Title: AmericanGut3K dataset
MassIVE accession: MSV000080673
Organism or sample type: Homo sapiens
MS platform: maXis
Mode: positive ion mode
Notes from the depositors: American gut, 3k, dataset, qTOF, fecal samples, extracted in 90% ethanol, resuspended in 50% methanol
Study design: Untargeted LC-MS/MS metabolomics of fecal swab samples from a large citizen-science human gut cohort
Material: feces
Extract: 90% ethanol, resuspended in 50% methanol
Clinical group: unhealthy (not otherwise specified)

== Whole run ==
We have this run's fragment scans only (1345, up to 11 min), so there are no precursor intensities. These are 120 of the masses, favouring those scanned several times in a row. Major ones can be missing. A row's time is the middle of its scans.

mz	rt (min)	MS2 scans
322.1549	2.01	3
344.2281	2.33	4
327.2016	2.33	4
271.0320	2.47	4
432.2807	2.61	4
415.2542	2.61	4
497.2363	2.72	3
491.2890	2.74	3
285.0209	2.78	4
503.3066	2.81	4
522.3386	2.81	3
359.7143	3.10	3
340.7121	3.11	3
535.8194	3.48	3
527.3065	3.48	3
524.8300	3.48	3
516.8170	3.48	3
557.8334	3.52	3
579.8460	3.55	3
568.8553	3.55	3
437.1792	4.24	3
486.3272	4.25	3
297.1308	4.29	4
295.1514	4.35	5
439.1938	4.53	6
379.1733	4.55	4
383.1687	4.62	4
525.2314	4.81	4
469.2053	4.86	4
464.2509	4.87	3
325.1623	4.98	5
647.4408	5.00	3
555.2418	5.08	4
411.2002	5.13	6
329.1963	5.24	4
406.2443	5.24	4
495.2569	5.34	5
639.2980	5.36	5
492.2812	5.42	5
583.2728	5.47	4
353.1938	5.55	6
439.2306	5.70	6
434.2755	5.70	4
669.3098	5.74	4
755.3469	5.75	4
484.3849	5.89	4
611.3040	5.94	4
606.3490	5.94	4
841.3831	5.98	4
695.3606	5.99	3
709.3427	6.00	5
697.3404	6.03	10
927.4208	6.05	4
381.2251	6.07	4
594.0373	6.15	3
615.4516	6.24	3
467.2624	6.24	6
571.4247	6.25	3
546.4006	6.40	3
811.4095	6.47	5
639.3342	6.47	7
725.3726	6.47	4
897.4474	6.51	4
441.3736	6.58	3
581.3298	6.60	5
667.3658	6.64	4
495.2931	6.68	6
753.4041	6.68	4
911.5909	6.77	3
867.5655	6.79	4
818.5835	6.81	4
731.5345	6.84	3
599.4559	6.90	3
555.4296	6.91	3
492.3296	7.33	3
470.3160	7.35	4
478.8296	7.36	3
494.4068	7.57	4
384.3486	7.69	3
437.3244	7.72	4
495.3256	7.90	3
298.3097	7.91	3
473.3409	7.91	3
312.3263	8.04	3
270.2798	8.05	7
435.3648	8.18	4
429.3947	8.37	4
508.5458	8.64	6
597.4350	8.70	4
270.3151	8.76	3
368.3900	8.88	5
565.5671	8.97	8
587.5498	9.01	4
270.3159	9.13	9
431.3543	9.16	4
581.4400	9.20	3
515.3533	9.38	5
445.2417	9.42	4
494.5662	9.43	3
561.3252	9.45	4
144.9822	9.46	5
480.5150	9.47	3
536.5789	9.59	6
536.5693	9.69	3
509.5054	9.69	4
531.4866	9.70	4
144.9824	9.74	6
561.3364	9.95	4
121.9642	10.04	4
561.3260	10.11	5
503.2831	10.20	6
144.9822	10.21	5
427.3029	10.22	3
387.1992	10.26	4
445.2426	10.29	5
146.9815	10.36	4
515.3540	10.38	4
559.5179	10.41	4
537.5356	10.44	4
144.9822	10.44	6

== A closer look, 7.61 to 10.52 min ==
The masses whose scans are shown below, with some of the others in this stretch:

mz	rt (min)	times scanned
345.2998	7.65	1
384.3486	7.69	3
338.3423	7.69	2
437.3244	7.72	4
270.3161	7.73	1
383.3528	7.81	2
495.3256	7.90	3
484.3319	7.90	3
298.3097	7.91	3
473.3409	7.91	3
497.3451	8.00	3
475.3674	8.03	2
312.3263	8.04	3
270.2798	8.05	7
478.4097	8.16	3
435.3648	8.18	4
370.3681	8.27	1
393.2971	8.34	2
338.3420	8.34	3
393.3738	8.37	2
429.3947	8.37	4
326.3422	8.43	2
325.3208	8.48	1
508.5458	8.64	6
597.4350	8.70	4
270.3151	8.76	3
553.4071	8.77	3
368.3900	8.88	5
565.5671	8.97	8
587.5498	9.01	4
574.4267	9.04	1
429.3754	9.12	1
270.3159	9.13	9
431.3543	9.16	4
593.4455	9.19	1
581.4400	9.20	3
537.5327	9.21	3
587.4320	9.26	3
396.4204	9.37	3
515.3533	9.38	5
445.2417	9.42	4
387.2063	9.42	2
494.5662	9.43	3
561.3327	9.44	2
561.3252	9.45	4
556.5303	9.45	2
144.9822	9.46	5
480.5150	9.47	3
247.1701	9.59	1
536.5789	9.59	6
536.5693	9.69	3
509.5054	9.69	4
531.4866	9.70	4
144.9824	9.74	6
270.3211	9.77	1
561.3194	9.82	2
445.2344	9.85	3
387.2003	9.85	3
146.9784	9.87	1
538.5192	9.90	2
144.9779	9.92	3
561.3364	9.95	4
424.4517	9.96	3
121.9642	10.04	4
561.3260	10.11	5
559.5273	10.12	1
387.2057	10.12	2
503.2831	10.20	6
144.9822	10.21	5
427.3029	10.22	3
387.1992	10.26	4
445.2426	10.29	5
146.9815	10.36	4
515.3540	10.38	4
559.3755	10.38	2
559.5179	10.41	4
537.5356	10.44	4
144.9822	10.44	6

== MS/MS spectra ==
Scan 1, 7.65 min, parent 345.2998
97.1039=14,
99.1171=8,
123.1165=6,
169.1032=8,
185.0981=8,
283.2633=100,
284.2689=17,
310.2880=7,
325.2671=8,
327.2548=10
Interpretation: The ion is C20H41O4+.
Peak formulas, by exact mass: 283.2633 C18H35O2+ (C2H6O2 lost) | 123.1165 C9H15+ | 99.1171 C7H15+
Chance of each structure for C20H40O4 [M+H]+: 2-(2-hydroxyethoxy)ethyl hexadecanoate, CCCCCCCCCCCCCCCC(=O)OCCOCCO 39% | 14-(1-hydroxyethoxy)-3,3,14-trimethylpentadecanoic acid, CC(O)OC(C)(C)CCCCCCCCCCC(C)(C)CC(=O)O 21% | 2-(2-hydroxyethoxy)ethyl 2-hexyldecanoate, CCCCCCCCC(CCCCCC)C(=O)OCCOCCO 3% | none of these 37%

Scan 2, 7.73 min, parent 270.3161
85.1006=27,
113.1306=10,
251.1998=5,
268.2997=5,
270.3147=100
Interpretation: The ion is C18H40N+. Likely class: Organonitrogen compounds.
Peak formulas, by exact mass: 270.3147 C18H40N+ (precursor) | 85.1006 C6H13+

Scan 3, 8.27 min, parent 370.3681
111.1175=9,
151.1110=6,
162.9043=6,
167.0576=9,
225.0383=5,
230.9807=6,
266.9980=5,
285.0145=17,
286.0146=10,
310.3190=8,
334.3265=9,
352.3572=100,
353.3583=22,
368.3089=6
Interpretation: The ion is C23H48NO2+.
Peak formulas, by exact mass: 352.3572 C23H46NO+ (H2O lost) | 151.1110 C10H15O+ | 111.1175 C8H15+

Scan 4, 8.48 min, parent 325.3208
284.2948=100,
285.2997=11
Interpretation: The ion is C20H41N2O+.
Peak formulas, by exact mass: 284.2948 C18H38NO+ (C2H3N lost)

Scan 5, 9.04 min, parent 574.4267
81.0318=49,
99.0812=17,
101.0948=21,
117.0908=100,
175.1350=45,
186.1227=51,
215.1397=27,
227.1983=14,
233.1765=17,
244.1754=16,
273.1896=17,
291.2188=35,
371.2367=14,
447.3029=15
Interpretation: By mass alone: 99.0812 C6H11O+. Formula: undetermined. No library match.

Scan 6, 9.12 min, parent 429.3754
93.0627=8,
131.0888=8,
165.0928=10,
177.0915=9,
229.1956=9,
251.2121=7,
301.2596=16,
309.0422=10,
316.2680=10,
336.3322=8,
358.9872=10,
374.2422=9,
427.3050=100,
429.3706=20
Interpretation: The ion is C29H49O2+. This scan alone may not settle the call. Some main peaks are unassigned, so the spectrum may be mixed.

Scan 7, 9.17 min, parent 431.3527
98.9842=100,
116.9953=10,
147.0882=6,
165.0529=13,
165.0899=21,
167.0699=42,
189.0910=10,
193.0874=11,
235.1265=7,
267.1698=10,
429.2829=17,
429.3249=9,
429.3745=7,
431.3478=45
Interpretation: Ion formula probably C28H47O3+. This scan alone may not settle the call. Some main peaks are unassigned, so the spectrum may be mixed.

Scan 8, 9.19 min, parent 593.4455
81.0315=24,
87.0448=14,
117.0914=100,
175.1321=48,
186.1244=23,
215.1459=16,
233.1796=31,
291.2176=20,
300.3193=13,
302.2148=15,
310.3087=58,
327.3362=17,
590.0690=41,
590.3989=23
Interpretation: By mass alone: 117.0914 C6H13O2+, 87.0448 C4H7O2+. Formula: undetermined. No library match.

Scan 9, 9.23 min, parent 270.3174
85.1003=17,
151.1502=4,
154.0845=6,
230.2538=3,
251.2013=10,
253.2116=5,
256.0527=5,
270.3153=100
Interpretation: Ion formula probably C18H40N+. This scan alone may not settle the call.

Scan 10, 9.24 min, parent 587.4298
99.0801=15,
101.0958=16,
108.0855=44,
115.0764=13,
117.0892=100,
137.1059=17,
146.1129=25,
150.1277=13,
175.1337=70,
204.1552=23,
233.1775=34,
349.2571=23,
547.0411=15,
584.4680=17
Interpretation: Ion formula probably C36H59O6+. This scan alone may not settle the call.

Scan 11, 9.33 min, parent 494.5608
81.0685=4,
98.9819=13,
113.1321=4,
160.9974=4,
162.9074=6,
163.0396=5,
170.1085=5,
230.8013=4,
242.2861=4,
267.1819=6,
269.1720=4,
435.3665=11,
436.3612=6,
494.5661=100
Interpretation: By mass alone: 113.1321 C8H17+. Formula: undetermined. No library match.

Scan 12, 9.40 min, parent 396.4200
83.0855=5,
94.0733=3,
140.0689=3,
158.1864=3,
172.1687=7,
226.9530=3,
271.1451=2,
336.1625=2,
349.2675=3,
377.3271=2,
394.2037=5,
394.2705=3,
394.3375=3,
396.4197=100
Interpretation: Ion formula probably C26H54NO+.

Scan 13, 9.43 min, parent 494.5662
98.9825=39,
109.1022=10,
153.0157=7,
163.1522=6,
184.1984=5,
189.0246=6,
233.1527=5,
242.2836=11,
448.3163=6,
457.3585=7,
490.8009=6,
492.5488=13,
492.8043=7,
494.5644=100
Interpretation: Ion formula probably C34H72N+.

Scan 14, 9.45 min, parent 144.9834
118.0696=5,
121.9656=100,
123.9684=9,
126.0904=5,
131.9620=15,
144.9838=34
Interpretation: Ion formula probably C5H2N2NaS+. This scan alone may not settle the call. Some main peaks are unassigned, so the spectrum may be mixed.

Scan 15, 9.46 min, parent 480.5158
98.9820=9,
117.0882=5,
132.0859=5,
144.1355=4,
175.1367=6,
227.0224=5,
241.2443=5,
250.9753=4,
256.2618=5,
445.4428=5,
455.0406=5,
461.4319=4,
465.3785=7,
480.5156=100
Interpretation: Ion formula probably C32H66NO+. This scan alone may not settle the call.

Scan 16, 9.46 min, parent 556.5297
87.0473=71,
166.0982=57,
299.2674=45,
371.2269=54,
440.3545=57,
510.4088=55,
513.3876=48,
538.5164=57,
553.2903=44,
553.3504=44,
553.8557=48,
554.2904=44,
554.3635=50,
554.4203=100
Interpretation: Losses from the precursor: H2O to 538.5164. Formula: undetermined. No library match.

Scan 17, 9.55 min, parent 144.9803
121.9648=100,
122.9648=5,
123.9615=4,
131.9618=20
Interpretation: Reads as inorganic or metal-containing ion.

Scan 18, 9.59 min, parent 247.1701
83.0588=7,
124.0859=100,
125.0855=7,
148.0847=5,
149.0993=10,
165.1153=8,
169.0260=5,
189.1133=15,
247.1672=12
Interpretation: Ion formula probably C16H23O2+. This scan alone may not settle the call. Some main peaks are unassigned, so the spectrum may be mixed.

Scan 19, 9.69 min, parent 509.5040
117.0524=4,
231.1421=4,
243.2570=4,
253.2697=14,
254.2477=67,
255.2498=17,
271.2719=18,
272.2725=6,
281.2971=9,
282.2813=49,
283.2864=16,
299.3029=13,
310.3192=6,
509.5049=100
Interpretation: Ion formula probably C32H65N2O2+. This scan alone may not settle the call.

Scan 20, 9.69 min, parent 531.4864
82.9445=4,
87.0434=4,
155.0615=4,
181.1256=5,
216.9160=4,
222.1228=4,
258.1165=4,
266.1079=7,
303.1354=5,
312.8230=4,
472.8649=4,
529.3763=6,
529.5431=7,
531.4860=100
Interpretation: Ion formula probably C32H64N2NaO2+. This ion alone may not settle the call.

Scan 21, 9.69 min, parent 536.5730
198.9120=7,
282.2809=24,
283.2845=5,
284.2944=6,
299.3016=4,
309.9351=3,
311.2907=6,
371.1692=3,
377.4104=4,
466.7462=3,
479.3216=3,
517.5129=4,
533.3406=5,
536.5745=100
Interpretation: Ion formula probably C36H74NO+. This scan alone may not settle the call.

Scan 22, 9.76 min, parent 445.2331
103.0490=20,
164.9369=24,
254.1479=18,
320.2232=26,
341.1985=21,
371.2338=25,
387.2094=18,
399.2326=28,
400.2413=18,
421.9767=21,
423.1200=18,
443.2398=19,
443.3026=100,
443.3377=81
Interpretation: Losses from the precursor: C2H2O3 to 371.2338. By mass alone: 103.0490 C3H7N2O2+. Formula: undetermined. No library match.

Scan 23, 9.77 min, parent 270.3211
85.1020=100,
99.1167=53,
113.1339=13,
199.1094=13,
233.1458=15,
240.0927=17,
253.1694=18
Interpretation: Formula: undetermined. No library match.

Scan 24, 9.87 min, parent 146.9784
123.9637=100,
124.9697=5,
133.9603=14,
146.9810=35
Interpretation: Reads as inorganic or metal-containing ion.

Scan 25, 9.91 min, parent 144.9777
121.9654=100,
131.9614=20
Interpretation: Reads as inorganic or metal-containing ion.

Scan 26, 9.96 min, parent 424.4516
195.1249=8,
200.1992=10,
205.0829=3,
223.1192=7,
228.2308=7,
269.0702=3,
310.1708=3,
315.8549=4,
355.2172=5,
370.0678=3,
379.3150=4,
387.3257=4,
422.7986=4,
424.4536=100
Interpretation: Ion formula probably C28H58NO+.

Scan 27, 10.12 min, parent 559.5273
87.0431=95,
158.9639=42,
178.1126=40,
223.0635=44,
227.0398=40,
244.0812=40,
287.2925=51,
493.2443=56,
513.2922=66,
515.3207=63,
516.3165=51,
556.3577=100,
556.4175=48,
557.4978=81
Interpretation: By mass alone: 87.0431 C4H7O2+. Formula: undetermined. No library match.

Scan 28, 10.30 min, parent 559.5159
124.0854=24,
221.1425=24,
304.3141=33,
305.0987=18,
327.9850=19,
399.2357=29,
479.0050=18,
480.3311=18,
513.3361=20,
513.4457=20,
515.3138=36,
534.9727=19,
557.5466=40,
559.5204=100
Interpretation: Ion formula probably C34H68N2NaO2+. This ion alone may not settle the call.

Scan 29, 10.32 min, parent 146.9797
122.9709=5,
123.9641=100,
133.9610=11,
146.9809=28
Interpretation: Reads as inorganic or metal-containing ion.

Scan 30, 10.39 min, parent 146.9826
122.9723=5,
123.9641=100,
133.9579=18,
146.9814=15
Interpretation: Reads as inorganic or metal-containing ion.

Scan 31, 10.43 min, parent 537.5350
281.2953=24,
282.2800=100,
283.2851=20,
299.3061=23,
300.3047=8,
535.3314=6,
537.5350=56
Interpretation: [M+H]+ of C34H68N2O2; a weak lead is N-[2-(hexadecanoylamino)ethyl]hexadecanamide, CCCCCCCCCCCCCCCC(=O)NCCNC(=O)CCCCCCCCCCCCCCC or something close to it. Likely class: Fatty Acyls.
Peak formulas, by exact mass: 537.5350 C34H69N2O2+ (precursor) | 299.3061 C18H39N2O+ | 282.2800 C18H36NO+ | 281.2953 C18H37N2+

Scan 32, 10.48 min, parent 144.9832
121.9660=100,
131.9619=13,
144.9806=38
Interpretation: Ion formula probably C5H2N2NaS+. This scan alone may not settle the call. Some main peaks are unassigned, so the spectrum may be mixed.

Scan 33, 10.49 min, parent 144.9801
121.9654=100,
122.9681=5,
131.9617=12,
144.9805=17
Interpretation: Reads as inorganic or metal-containing ion.

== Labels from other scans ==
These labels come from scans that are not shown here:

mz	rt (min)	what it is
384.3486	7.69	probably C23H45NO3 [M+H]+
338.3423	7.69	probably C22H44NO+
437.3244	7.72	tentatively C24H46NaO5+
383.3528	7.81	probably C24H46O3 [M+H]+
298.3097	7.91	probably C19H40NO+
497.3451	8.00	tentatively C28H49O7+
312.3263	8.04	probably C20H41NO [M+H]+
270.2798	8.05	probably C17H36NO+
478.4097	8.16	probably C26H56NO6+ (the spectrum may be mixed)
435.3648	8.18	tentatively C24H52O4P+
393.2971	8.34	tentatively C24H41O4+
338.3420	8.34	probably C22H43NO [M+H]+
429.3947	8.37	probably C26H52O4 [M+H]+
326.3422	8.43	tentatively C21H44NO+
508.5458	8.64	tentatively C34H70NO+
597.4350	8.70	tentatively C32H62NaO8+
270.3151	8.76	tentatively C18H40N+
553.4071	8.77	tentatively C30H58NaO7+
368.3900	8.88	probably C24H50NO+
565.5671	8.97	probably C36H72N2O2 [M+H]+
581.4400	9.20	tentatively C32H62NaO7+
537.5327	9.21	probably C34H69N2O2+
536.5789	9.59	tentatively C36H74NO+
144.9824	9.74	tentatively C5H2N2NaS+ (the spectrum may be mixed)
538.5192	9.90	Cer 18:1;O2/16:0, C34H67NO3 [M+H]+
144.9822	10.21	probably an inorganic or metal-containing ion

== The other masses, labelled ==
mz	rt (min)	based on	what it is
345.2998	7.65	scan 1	C20H41O4+
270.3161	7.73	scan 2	C18H40N+
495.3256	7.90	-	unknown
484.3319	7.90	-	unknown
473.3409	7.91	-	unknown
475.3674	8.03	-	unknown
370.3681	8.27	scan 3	C23H48NO2+
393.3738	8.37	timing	probably [M+H-2H2O]+ of the molecule that gives 429.3947 (C26H52O4)
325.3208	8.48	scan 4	C20H41N2O+
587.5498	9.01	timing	probably [M+Na]+ of the molecule that gives 565.5671 (C36H72N2O2)
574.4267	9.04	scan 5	unknown
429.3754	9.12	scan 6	probably C29H49O2+ (the spectrum may be mixed)
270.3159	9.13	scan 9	tentatively C18H40N+
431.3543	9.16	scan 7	tentatively C28H47O3+ (the spectrum may be mixed)
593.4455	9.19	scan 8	unknown
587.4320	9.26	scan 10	tentatively C36H59O6+
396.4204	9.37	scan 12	tentatively C26H54NO+
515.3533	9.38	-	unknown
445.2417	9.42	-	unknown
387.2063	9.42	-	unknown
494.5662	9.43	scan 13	tentatively C34H72N+
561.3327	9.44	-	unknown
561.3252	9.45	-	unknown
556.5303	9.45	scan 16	unknown
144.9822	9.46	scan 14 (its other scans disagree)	tentatively C5H2N2NaS+ (the spectrum may be mixed)
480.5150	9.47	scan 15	tentatively C32H66NO+
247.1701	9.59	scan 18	tentatively C16H23O2+ (the spectrum may be mixed)
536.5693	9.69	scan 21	tentatively C36H74NO+
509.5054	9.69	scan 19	tentatively C32H65N2O2+
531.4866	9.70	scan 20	tentatively C32H64N2NaO2+
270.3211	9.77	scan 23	unknown
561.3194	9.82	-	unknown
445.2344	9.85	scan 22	unknown
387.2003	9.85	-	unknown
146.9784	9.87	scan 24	probably an inorganic or metal-containing ion
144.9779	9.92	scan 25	probably an inorganic or metal-containing ion
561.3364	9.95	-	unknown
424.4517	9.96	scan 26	tentatively C28H58NO+
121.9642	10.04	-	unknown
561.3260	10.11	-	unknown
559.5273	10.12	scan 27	unknown
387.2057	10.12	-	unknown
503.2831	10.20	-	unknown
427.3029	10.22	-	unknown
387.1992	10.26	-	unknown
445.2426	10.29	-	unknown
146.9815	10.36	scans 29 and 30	probably an inorganic or metal-containing ion
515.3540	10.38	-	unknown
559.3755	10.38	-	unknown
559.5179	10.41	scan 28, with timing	probably [M+Na]+ of the molecule that gives 537.5356 (tentatively N-[2-(hexadecanoylamino)ethyl]hexadecanamide or an isomer), usually a lab contaminant
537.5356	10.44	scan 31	tentatively N-[2-(hexadecanoylamino)ethyl]hexadecanamide or an isomer, C34H68N2O2 [M+H]+, usually a lab contaminant
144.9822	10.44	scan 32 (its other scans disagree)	tentatively C5H2N2NaS+ (the spectrum may be mixed)

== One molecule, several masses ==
- At 8.37 min, 2 masses probably come from one molecule, C26H52O4: 429.3947 [M+H]+ and 393.3738 [M+H-2H2O]+.
- At 8.97 min, 2 masses probably come from one molecule, C36H72N2O2: 565.5671 [M+H]+ and 587.5498 [M+Na]+.
- At 10.44 min, 2 masses probably come from one molecule, tentatively N-[2-(hexadecanoylamino)ethyl]hexadecanamide or an isomer (C34H68N2O2), usually a lab contaminant: 537.5356 [M+H]+ and 559.5179 [M+Na]+.